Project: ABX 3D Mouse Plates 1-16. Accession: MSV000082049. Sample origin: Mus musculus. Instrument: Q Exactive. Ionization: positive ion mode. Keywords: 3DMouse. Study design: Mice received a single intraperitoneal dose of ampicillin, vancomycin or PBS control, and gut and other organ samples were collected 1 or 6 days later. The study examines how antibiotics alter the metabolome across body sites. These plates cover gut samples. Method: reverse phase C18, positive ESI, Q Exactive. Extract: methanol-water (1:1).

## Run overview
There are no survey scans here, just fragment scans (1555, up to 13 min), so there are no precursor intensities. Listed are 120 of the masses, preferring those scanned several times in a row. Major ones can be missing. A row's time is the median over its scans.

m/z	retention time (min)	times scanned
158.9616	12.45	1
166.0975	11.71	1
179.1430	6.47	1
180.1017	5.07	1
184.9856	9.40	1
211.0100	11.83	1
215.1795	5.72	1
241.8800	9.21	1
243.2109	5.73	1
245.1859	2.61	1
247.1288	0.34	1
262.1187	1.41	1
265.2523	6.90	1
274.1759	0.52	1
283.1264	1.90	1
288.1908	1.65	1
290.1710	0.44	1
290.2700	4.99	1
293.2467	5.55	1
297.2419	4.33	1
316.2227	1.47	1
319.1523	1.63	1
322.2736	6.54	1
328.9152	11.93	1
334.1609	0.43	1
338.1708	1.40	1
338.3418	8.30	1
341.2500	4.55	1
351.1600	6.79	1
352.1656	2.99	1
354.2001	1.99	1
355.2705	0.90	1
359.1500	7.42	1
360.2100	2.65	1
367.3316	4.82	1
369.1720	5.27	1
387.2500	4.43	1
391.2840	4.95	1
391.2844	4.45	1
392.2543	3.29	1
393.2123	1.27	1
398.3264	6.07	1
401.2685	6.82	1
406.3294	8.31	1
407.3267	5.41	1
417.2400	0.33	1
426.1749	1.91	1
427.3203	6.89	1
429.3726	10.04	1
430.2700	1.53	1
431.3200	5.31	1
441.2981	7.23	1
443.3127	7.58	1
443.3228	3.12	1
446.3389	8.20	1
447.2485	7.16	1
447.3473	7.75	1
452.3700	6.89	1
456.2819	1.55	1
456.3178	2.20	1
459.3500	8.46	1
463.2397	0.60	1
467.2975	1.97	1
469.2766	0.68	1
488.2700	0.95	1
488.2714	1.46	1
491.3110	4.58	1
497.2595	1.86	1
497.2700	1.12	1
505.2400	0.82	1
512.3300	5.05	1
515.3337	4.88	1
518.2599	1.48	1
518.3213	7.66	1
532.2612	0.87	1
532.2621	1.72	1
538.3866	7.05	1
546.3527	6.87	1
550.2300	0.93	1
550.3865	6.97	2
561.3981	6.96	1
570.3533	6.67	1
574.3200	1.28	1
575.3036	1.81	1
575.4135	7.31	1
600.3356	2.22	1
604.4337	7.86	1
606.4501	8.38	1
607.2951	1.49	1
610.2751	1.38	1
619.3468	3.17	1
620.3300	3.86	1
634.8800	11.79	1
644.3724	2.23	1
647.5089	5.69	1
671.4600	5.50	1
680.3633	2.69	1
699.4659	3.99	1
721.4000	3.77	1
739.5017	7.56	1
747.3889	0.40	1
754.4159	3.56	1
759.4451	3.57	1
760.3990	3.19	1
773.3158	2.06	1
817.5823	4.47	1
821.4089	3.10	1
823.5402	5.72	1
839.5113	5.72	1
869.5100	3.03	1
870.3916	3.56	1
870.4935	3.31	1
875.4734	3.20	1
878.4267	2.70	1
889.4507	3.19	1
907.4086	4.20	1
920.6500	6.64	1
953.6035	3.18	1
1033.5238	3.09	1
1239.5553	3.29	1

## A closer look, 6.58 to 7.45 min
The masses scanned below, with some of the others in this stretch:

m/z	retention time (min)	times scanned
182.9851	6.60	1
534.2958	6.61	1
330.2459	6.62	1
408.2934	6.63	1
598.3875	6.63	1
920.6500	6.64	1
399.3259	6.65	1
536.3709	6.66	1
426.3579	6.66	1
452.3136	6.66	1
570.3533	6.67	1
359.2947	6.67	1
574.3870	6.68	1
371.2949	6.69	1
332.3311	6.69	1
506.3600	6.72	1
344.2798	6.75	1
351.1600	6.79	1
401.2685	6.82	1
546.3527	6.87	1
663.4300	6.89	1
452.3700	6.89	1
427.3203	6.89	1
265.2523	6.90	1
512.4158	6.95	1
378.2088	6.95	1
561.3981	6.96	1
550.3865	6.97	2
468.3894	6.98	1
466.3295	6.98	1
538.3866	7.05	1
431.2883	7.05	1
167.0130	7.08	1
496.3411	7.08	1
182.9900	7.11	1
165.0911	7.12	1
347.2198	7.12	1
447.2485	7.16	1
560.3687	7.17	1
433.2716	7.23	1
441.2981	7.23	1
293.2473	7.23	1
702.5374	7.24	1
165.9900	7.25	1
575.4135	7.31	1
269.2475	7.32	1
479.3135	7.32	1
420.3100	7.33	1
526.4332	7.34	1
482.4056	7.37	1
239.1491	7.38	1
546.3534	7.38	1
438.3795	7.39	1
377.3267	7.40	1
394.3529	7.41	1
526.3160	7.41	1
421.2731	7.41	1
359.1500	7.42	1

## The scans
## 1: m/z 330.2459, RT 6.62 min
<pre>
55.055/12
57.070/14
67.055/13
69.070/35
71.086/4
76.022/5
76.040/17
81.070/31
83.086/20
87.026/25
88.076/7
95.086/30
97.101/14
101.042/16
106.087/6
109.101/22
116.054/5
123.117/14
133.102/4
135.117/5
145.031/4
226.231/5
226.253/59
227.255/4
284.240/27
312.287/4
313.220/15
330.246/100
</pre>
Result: Ion C18H36NO2S+, likely [M+H]+ of C18H35NO2S; structure open. Likely class: Carboxylic acids and derivatives.
Chance of each structure for C18H35NO2S [M+H]+: CCCCCCCCCCCCCCC1NC(C(=O)O)CS1 (in silico) 0.21; none of these 0.79
Peak formulas, by exact mass: 330.246 C18H36NO2S+ (precursor); 313.220 C18H33O2S+ (NH3 lost); 284.240 C17H34NS+ (CH2O2 lost); 226.253 C15H32N+ (C3H4O2S lost); 145.031 C6H9O2S+ (C12H27N lost); 135.117 C10H15+; 133.102 C10H13+; 123.117 C9H15+; 116.054 C5H10NS+; 109.101 C8H13+; 106.087 C4H12NO2+; 101.042 C5H9S+; 97.101 C7H13+; 95.086 C7H11+; 88.076 C4H10NO+; 87.026 C4H7S+; 83.086 C6H11+; 81.070 C6H9+; 76.040 C2H6NO2+; 76.022 C2H6NS+; 71.086 C5H11+; 69.070 C5H9+; 67.055 C5H7+; 57.070 C4H9+; 55.055 C4H7+

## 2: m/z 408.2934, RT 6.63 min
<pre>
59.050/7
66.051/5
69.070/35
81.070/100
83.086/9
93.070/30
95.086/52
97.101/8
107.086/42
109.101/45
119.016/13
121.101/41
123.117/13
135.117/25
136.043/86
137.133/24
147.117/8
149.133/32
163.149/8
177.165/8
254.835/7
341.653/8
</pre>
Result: Ion C24H42NO2S+, likely [M+H]+ of C24H41NO2S; structure open. Likely class: Prenol lipids.
Chance of each structure for C24H41NO2S [M+H]+: COC(=O)C(N)CSCC=C(C)CCC=C(C)CCC=C(C)CCC=C(C)C 0.37; COC(=O)C(CS)NCC=C(C)CCC=C(C)CCC=C(C)CCC=C(C)C 0.04; COC(=O)C(N)CSC(C=C(C)CCC=C(C)C)CC=C(C)CCC=C(C)C 0.03; none of these 0.56
Peak formulas, by exact mass: 177.165 C13H21+; 149.133 C11H17+; 147.117 C11H15+; 137.133 C10H17+; 136.043 C4H10NO2S+; 135.117 C10H15+; 123.117 C9H15+; 121.101 C9H13+; 119.016 C4H7O2S+; 109.101 C8H13+; 107.086 C8H11+; 97.101 C7H13+; 95.086 C7H11+; 93.070 C7H9+; 83.086 C6H11+; 81.070 C6H9+; 69.070 C5H9+; 59.050 C3H7O+

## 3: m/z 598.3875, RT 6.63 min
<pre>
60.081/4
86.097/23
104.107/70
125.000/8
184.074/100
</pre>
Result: Fragments are those of a lysophosphatidylcholine. Mass fits LPC 24:5, C32H56NO7P, as [M+H]+.
Peak formulas, by exact mass: 184.074 C5H15NO4P+; 125.000 C2H6O4P+; 104.107 C5H14NO+; 86.097 C5H12N+; 60.081 C3H10N+

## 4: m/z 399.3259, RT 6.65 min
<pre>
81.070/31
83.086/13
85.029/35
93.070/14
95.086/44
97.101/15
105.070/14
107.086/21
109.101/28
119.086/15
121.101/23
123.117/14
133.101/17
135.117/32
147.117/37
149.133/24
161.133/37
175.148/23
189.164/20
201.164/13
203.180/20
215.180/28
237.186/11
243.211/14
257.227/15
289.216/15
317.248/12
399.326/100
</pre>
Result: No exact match. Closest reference: ChenoDeoxyCholic acid, CC(CCC(=O)O)C1CCC2C3C(O)CC4CC(O)CCC4(C)C3CCC12C ([M+H-2H2O]+ 357.2788), shifted by +42.0470 (+C3H6). Ion formula C27H43O2+. Treat the relationship as a lead only.
Peak formulas, by exact mass: 399.326 C27H43O2+ (precursor); 317.248 C21H33O2+ (C6H10 lost); 289.216 C19H29O2+ (C8H14 lost); 257.227 C19H29+ (C8H14O2 lost); 243.211 C18H27+ (C9H16O2 lost); 237.186 C15H25O2+ (C12H18 lost); 215.180 C16H23+ (C11H20O2 lost); 203.180 C15H23+ (C12H20O2 lost); 201.164 C15H21+ (C12H22O2 lost); 189.164 C14H21+; 175.148 C13H19+; 161.133 C12H17+; 149.133 C11H17+; 147.117 C11H15+; 135.117 C10H15+; 133.101 C10H13+; 123.117 C9H15+; 121.101 C9H13+; 119.086 C9H11+; 109.101 C8H13+; 107.086 C8H11+; 105.070 C8H9+; 97.101 C7H13+; 95.086 C7H11+; 93.070 C7H9+; 83.086 C6H11+; 81.070 C6H9+

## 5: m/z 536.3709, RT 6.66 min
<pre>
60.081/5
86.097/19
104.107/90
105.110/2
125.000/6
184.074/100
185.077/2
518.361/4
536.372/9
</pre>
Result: lysophosphatidylcholine; LPC 19:1; C27H54NO7P; [M+H]+. The chain is known only by its carbons and double bonds.
Peak formulas, by exact mass: 536.372 C27H55NO7P+ (precursor); 518.361 C27H53NO6P+ (H2O lost); 184.074 C5H15NO4P+; 125.000 C2H6O4P+; 104.107 C5H14NO+; 86.097 C5H12N+; 60.081 C3H10N+

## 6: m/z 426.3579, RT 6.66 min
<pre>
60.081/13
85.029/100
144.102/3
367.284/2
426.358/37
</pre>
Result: The ion is C25H48NO4+. Likely class: Fatty Acyls.
Peak formulas, by exact mass: 426.358 C25H48NO4+ (precursor); 85.029 C4H5O2+; 60.081 C3H10N+

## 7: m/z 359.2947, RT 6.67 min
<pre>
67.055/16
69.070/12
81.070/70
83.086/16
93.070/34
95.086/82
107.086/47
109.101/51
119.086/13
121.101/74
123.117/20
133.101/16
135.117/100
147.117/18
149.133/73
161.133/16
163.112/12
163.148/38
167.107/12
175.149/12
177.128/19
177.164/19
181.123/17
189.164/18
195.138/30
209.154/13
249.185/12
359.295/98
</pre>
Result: [M+H-H2O]+, C24H40O3, CC(CCC(=O)O)C1CCC2C3CCC4CC(O)CCC4(C)C3CCC12C, Lithocholic acid [level 2]. Class: Lipids and lipid-like molecules > Steroids and steroid derivatives.
Peak formulas, by exact mass: 359.295 C24H39O2+ (precursor); 249.185 C16H25O2+ (C8H14 lost); 209.154 C13H21O2+ (C11H18 lost); 195.138 C12H19O2+ (C12H20 lost); 189.164 C14H21+ (C10H18O2 lost); 181.123 C11H17O2+ (C13H22 lost); 177.164 C13H21+ (C11H18O2 lost); 177.128 C12H17O+ (C12H22O lost); 175.149 C13H19+ (C11H20O2 lost); 167.107 C10H15O2+ (C14H24 lost); 163.148 C12H19+ (C12H20O2 lost); 163.112 C11H15O+ (C13H24O lost); 161.133 C12H17+ (C12H22O2 lost); 149.133 C11H17+; 147.117 C11H15+; 135.117 C10H15+; 133.101 C10H13+; 123.117 C9H15+; 121.101 C9H13+; 119.086 C9H11+; 109.101 C8H13+; 107.086 C8H11+; 95.086 C7H11+; 93.070 C7H9+; 83.086 C6H11+; 81.070 C6H9+; 69.070 C5H9+; 67.055 C5H7+

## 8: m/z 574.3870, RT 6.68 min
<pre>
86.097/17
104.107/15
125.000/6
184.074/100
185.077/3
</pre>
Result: Level 3: LPC 22:3 | C30H56NO7P | [M+H]+.
Peak formulas, by exact mass: 184.074 C5H15NO4P+; 125.000 C2H6O4P+; 104.107 C5H14NO+; 86.097 C5H12N+

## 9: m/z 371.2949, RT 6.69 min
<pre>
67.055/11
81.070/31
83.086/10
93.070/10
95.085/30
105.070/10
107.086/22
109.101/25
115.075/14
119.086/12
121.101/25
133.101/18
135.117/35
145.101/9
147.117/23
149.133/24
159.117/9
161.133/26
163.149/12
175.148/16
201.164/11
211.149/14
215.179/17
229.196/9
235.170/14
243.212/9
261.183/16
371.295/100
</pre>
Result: The ion is C25H39O2+. Likely class: Steroids and steroid derivatives.
Peak formulas, by exact mass: 371.295 C25H39O2+ (precursor); 243.212 C18H27+ (C7H12O2 lost); 235.170 C15H23O2+ (C10H16 lost); 229.196 C17H25+ (C8H14O2 lost); 215.179 C16H23+ (C9H16O2 lost); 211.149 C16H19+ (C9H20O2 lost); 201.164 C15H21+ (C10H18O2 lost); 175.148 C13H19+ (C12H20O2 lost); 163.149 C12H19+; 161.133 C12H17+; 159.117 C12H15+; 149.133 C11H17+; 147.117 C11H15+; 145.101 C11H13+; 135.117 C10H15+; 133.101 C10H13+; 121.101 C9H13+; 119.086 C9H11+; 115.075 C6H11O2+; 109.101 C8H13+; 107.086 C8H11+; 105.070 C8H9+; 95.085 C7H11+; 93.070 C7H9+; 83.086 C6H11+; 81.070 C6H9+; 67.055 C5H7+

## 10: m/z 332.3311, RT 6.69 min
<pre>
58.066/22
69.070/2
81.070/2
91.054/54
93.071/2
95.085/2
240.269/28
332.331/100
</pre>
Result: The ion is C23H42N+. Likely class: Benzene and substituted derivatives.
Peak formulas, by exact mass: 332.331 C23H42N+ (precursor); 240.269 C16H34N+ (C7H8 lost); 91.054 C7H7+; 58.066 C3H8N+

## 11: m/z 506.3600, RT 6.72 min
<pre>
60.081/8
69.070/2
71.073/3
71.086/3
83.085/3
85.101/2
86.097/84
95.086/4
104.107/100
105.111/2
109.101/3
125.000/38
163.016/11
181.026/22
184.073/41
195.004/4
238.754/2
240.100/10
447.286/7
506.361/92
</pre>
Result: The ion is C26H53NO6P+. Likely class: Glycerophospholipids.
Peak formulas, by exact mass: 506.361 C26H53NO6P+ (precursor); 447.286 C23H44O6P+ (C3H9N lost); 240.100 C8H19NO5P+; 184.073 C5H15NO4P+; 181.026 C5H10O5P+; 163.016 C5H8O4P+; 125.000 C2H6O4P+; 104.107 C5H14NO+; 95.086 C7H11+; 86.097 C5H12N+; 60.081 C3H10N+

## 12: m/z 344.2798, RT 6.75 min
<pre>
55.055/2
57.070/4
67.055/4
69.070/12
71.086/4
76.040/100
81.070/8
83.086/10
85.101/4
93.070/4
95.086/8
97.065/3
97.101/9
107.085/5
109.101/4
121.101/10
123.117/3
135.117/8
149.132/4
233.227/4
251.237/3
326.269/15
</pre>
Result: The ion is C19H38NO4+. Likely class: Carboxylic acids and derivatives.
Peak formulas, by exact mass: 326.269 C19H36NO3+ (H2O lost); 149.132 C11H17+; 135.117 C10H15+; 121.101 C9H13+; 109.101 C8H13+; 107.085 C8H11+; 97.101 C7H13+; 95.086 C7H11+; 83.086 C6H11+; 81.070 C6H9+; 76.040 C2H6NO2+; 69.070 C5H9+; 57.070 C4H9+

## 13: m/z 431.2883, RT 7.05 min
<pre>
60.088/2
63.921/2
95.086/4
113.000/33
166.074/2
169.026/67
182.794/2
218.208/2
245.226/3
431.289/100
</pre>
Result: By mass alone: 95.086 C7H11+. Tentative formulas, best first: C23H40N2NaO4+, score 0.09. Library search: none.

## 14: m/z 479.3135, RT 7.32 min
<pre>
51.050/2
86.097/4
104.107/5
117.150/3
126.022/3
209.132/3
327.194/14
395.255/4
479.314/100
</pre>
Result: By mass alone: 104.107 C5H14NO+, 86.097 C5H12N+. Commonly read as 104.107 (choline), 86.097 (leucine or isoleucine immonium), though other structures fit. No formula scored well. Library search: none.

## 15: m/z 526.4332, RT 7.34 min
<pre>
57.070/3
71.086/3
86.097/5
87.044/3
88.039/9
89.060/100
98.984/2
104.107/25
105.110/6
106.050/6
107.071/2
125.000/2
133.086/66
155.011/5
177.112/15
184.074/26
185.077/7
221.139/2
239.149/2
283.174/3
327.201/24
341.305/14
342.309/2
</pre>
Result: Ion formula probably C27H60NO8+.
Peak formulas, by exact mass: 327.201 C14H31O8+ (C13H29N lost)

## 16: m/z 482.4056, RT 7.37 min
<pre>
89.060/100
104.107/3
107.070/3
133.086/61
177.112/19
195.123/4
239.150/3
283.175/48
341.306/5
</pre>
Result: Ion C25H56NO7+, likely [M+NH4]+ of C25H52O7; structure open. Likely class: Organooxygen compounds.
Chance of each structure for C25H52O7 [M+NH4]+: CCCCCCCCCCCCCOCCOCCOCCOCCOCCOCCO 0.27; CCCCCCCCCCCC(C)OCCOCCOCCOCCOCCOCCO (in silico) 0.08; none of these 0.65
Peak formulas, by exact mass: 283.175 C12H27O7+ (C13H29N lost)

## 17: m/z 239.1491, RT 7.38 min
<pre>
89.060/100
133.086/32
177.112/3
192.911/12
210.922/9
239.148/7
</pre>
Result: Likely pentaethylene glycol, OCCOCCOCCOCCOCCO (C10H22O6, [M+H]+). Likely class: Organooxygen compounds.
Chance of each structure for C10H22O6 [M+H]+: pentaethylene glycol, OCCOCCOCCOCCOCCO 0.87; none of these 0.13
Peak formulas, by exact mass: 239.148 C10H23O6+ (precursor); 133.086 C6H13O3+ (C4H10O3 lost); 89.060 C4H9O2+ (C6H14O4 lost)

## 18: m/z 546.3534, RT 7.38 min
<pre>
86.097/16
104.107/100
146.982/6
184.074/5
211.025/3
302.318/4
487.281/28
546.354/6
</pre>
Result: A weak lead: LPC 18:0, C26H54NO7P, [M+Na]+.
Peak formulas, by exact mass: 546.354 C26H54NNaO7P+ (precursor); 487.281 C23H45NaO7P+ (C3H9N lost); 146.982 C2H5NaO4P+; 104.107 C5H14NO+; 86.097 C5H12N+

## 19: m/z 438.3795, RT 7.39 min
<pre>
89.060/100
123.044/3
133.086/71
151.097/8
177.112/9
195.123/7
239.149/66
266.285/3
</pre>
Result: Ion C23H52NO6+, likely [M+NH4]+ of C23H48O6; structure open. Likely class: Organooxygen compounds.
Chance of each structure for C23H48O6 [M+NH4]+: 2-[2-[2-[2-(2-tridecoxyethoxy)ethoxy]ethoxy]ethoxy]ethanol, CCCCCCCCCCCCCOCCOCCOCCOCCOCCO 0.20; CCCCCCCCCCCC(C)OCCOCCOCCOCCOCCO (in silico) 0.11; none of these 0.69
Peak formulas, by exact mass: 239.149 C10H23O6+ (C13H29N lost); 195.123 C8H19O5+; 151.097 C6H15O4+

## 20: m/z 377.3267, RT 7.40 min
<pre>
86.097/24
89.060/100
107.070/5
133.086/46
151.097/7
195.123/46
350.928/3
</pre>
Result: By mass alone: 151.097 C6H15O4+, 133.086 C6H13O3+, 89.060 C4H9O2+, 86.097 C5H12N+. Commonly read as 133.086 (polyethylene glycol unit), 89.060 (polyethylene glycol unit), 86.097 (leucine or isoleucine immonium), though other structures fit. No formula scored well. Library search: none.

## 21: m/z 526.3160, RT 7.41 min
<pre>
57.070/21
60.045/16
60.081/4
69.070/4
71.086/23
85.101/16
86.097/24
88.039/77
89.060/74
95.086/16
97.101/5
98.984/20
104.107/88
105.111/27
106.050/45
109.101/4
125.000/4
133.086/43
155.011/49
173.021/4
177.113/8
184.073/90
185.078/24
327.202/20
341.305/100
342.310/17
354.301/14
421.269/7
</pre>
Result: A weak lead: LPS 18:0, C24H48NO9P, [M+H]+.
Peak formulas, by exact mass: 354.301 C21H40NO3+ (C3H9O6P lost); 341.305 C21H41O3+ (C3H8NO6P lost); 184.073 C5H15NO4P+; 177.113 C8H17O4+; 155.011 C3H8O5P+; 133.086 C6H13O3+; 109.101 C8H13+; 106.050 C3H8NO3+; 104.107 C5H14NO+; 98.984 H4O4P+; 97.101 C7H13+; 95.086 C7H11+; 89.060 C4H9O2+; 88.039 C3H6NO2+; 86.097 C5H12N+; 85.101 C6H13+; 71.086 C5H11+; 69.070 C5H9+; 60.081 C3H10N+; 60.045 C2H6NO+; 57.070 C4H9+

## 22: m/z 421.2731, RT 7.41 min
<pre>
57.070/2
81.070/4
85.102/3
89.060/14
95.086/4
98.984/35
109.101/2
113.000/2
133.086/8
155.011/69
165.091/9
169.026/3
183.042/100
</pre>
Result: Ion formula probably C21H42O6P+. This scan alone may not settle the call.
Chance of each structure for C21H41O6P [M+H]+: CPA(18:0/0:0), CCCCCCCCCCCCCCCCCC(=O)OCC1COP(=O)(O)O1 0.18; none of these 0.82
Peak formulas, by exact mass: 183.042 C5H12O5P+; 165.091 C10H13O2+; 155.011 C3H8O5P+; 98.984 H4O4P+; 95.086 C7H11+

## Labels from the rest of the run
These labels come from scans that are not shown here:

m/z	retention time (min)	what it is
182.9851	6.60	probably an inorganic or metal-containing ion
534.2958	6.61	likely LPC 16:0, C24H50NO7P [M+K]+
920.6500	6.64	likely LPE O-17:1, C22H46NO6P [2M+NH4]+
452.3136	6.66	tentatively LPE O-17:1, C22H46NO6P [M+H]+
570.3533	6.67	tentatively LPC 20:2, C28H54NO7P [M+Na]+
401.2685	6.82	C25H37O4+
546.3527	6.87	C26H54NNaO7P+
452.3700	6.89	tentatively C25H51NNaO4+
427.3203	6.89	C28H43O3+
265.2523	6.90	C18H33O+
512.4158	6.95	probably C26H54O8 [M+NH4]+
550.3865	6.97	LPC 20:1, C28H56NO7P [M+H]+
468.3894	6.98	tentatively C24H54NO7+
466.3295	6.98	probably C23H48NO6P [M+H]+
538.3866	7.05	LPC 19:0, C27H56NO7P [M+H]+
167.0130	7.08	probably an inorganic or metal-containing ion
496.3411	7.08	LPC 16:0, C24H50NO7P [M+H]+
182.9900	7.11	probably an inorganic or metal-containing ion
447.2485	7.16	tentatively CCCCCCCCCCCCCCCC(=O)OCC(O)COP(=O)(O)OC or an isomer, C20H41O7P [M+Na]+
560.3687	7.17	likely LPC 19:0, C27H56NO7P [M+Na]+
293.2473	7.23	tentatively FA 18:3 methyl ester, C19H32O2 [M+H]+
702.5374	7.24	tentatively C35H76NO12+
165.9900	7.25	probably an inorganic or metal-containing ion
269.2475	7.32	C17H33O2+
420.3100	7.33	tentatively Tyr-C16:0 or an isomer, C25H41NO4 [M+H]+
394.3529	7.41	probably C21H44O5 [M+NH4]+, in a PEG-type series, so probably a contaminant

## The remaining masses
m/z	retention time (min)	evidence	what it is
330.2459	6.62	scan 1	probably C18H35NO2S [M+H]+
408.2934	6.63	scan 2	probably C24H41NO2S [M+H]+
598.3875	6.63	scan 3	LPC 24:5, C32H56NO7P [M+H]+
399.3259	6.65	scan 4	C27H43O2+
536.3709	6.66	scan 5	LPC 19:1, C27H54NO7P [M+H]+
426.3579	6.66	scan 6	C25H48NO4+
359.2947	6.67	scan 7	putatively Lithocholic acid, C24H40O3 [M+H-H2O]+
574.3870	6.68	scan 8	LPC 22:3, C30H56NO7P [M+H]+
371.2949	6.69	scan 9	C25H39O2+
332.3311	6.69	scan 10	C23H42N+
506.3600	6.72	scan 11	C26H53NO6P+
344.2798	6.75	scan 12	C19H38NO4+
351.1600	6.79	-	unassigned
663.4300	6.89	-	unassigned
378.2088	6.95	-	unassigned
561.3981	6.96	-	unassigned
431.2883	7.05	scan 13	unassigned
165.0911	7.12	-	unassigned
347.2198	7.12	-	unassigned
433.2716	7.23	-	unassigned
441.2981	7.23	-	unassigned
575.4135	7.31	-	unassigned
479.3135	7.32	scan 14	unassigned
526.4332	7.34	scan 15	tentatively C27H60NO8+, in a PEG-type series, so probably a contaminant
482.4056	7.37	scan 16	probably C25H52O7 [M+NH4]+, in a PEG-type series, so probably a contaminant
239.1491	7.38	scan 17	likely pentaethylene glycol, C10H22O6 [M+H]+, usually a lab contaminant
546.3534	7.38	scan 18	tentatively LPC 18:0, C26H54NO7P [M+Na]+
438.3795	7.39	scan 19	probably C23H48O6 [M+NH4]+, in a PEG-type series, so probably a contaminant
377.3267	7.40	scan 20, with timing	probably [M+H]+ of the molecule that gives 394.3529 (C21H44O5), in a PEG-type series, so probably a contaminant
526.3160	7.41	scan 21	tentatively LPS 18:0, C24H48NO9P [M+H]+
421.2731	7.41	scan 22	tentatively C21H42O6P+
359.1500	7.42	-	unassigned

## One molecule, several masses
- At 7.41 min, 2 masses probably come from one molecule, C21H44O5, in a PEG-type series, so probably a contaminant: 394.3529 [M+NH4]+ and 377.3267 [M+H]+.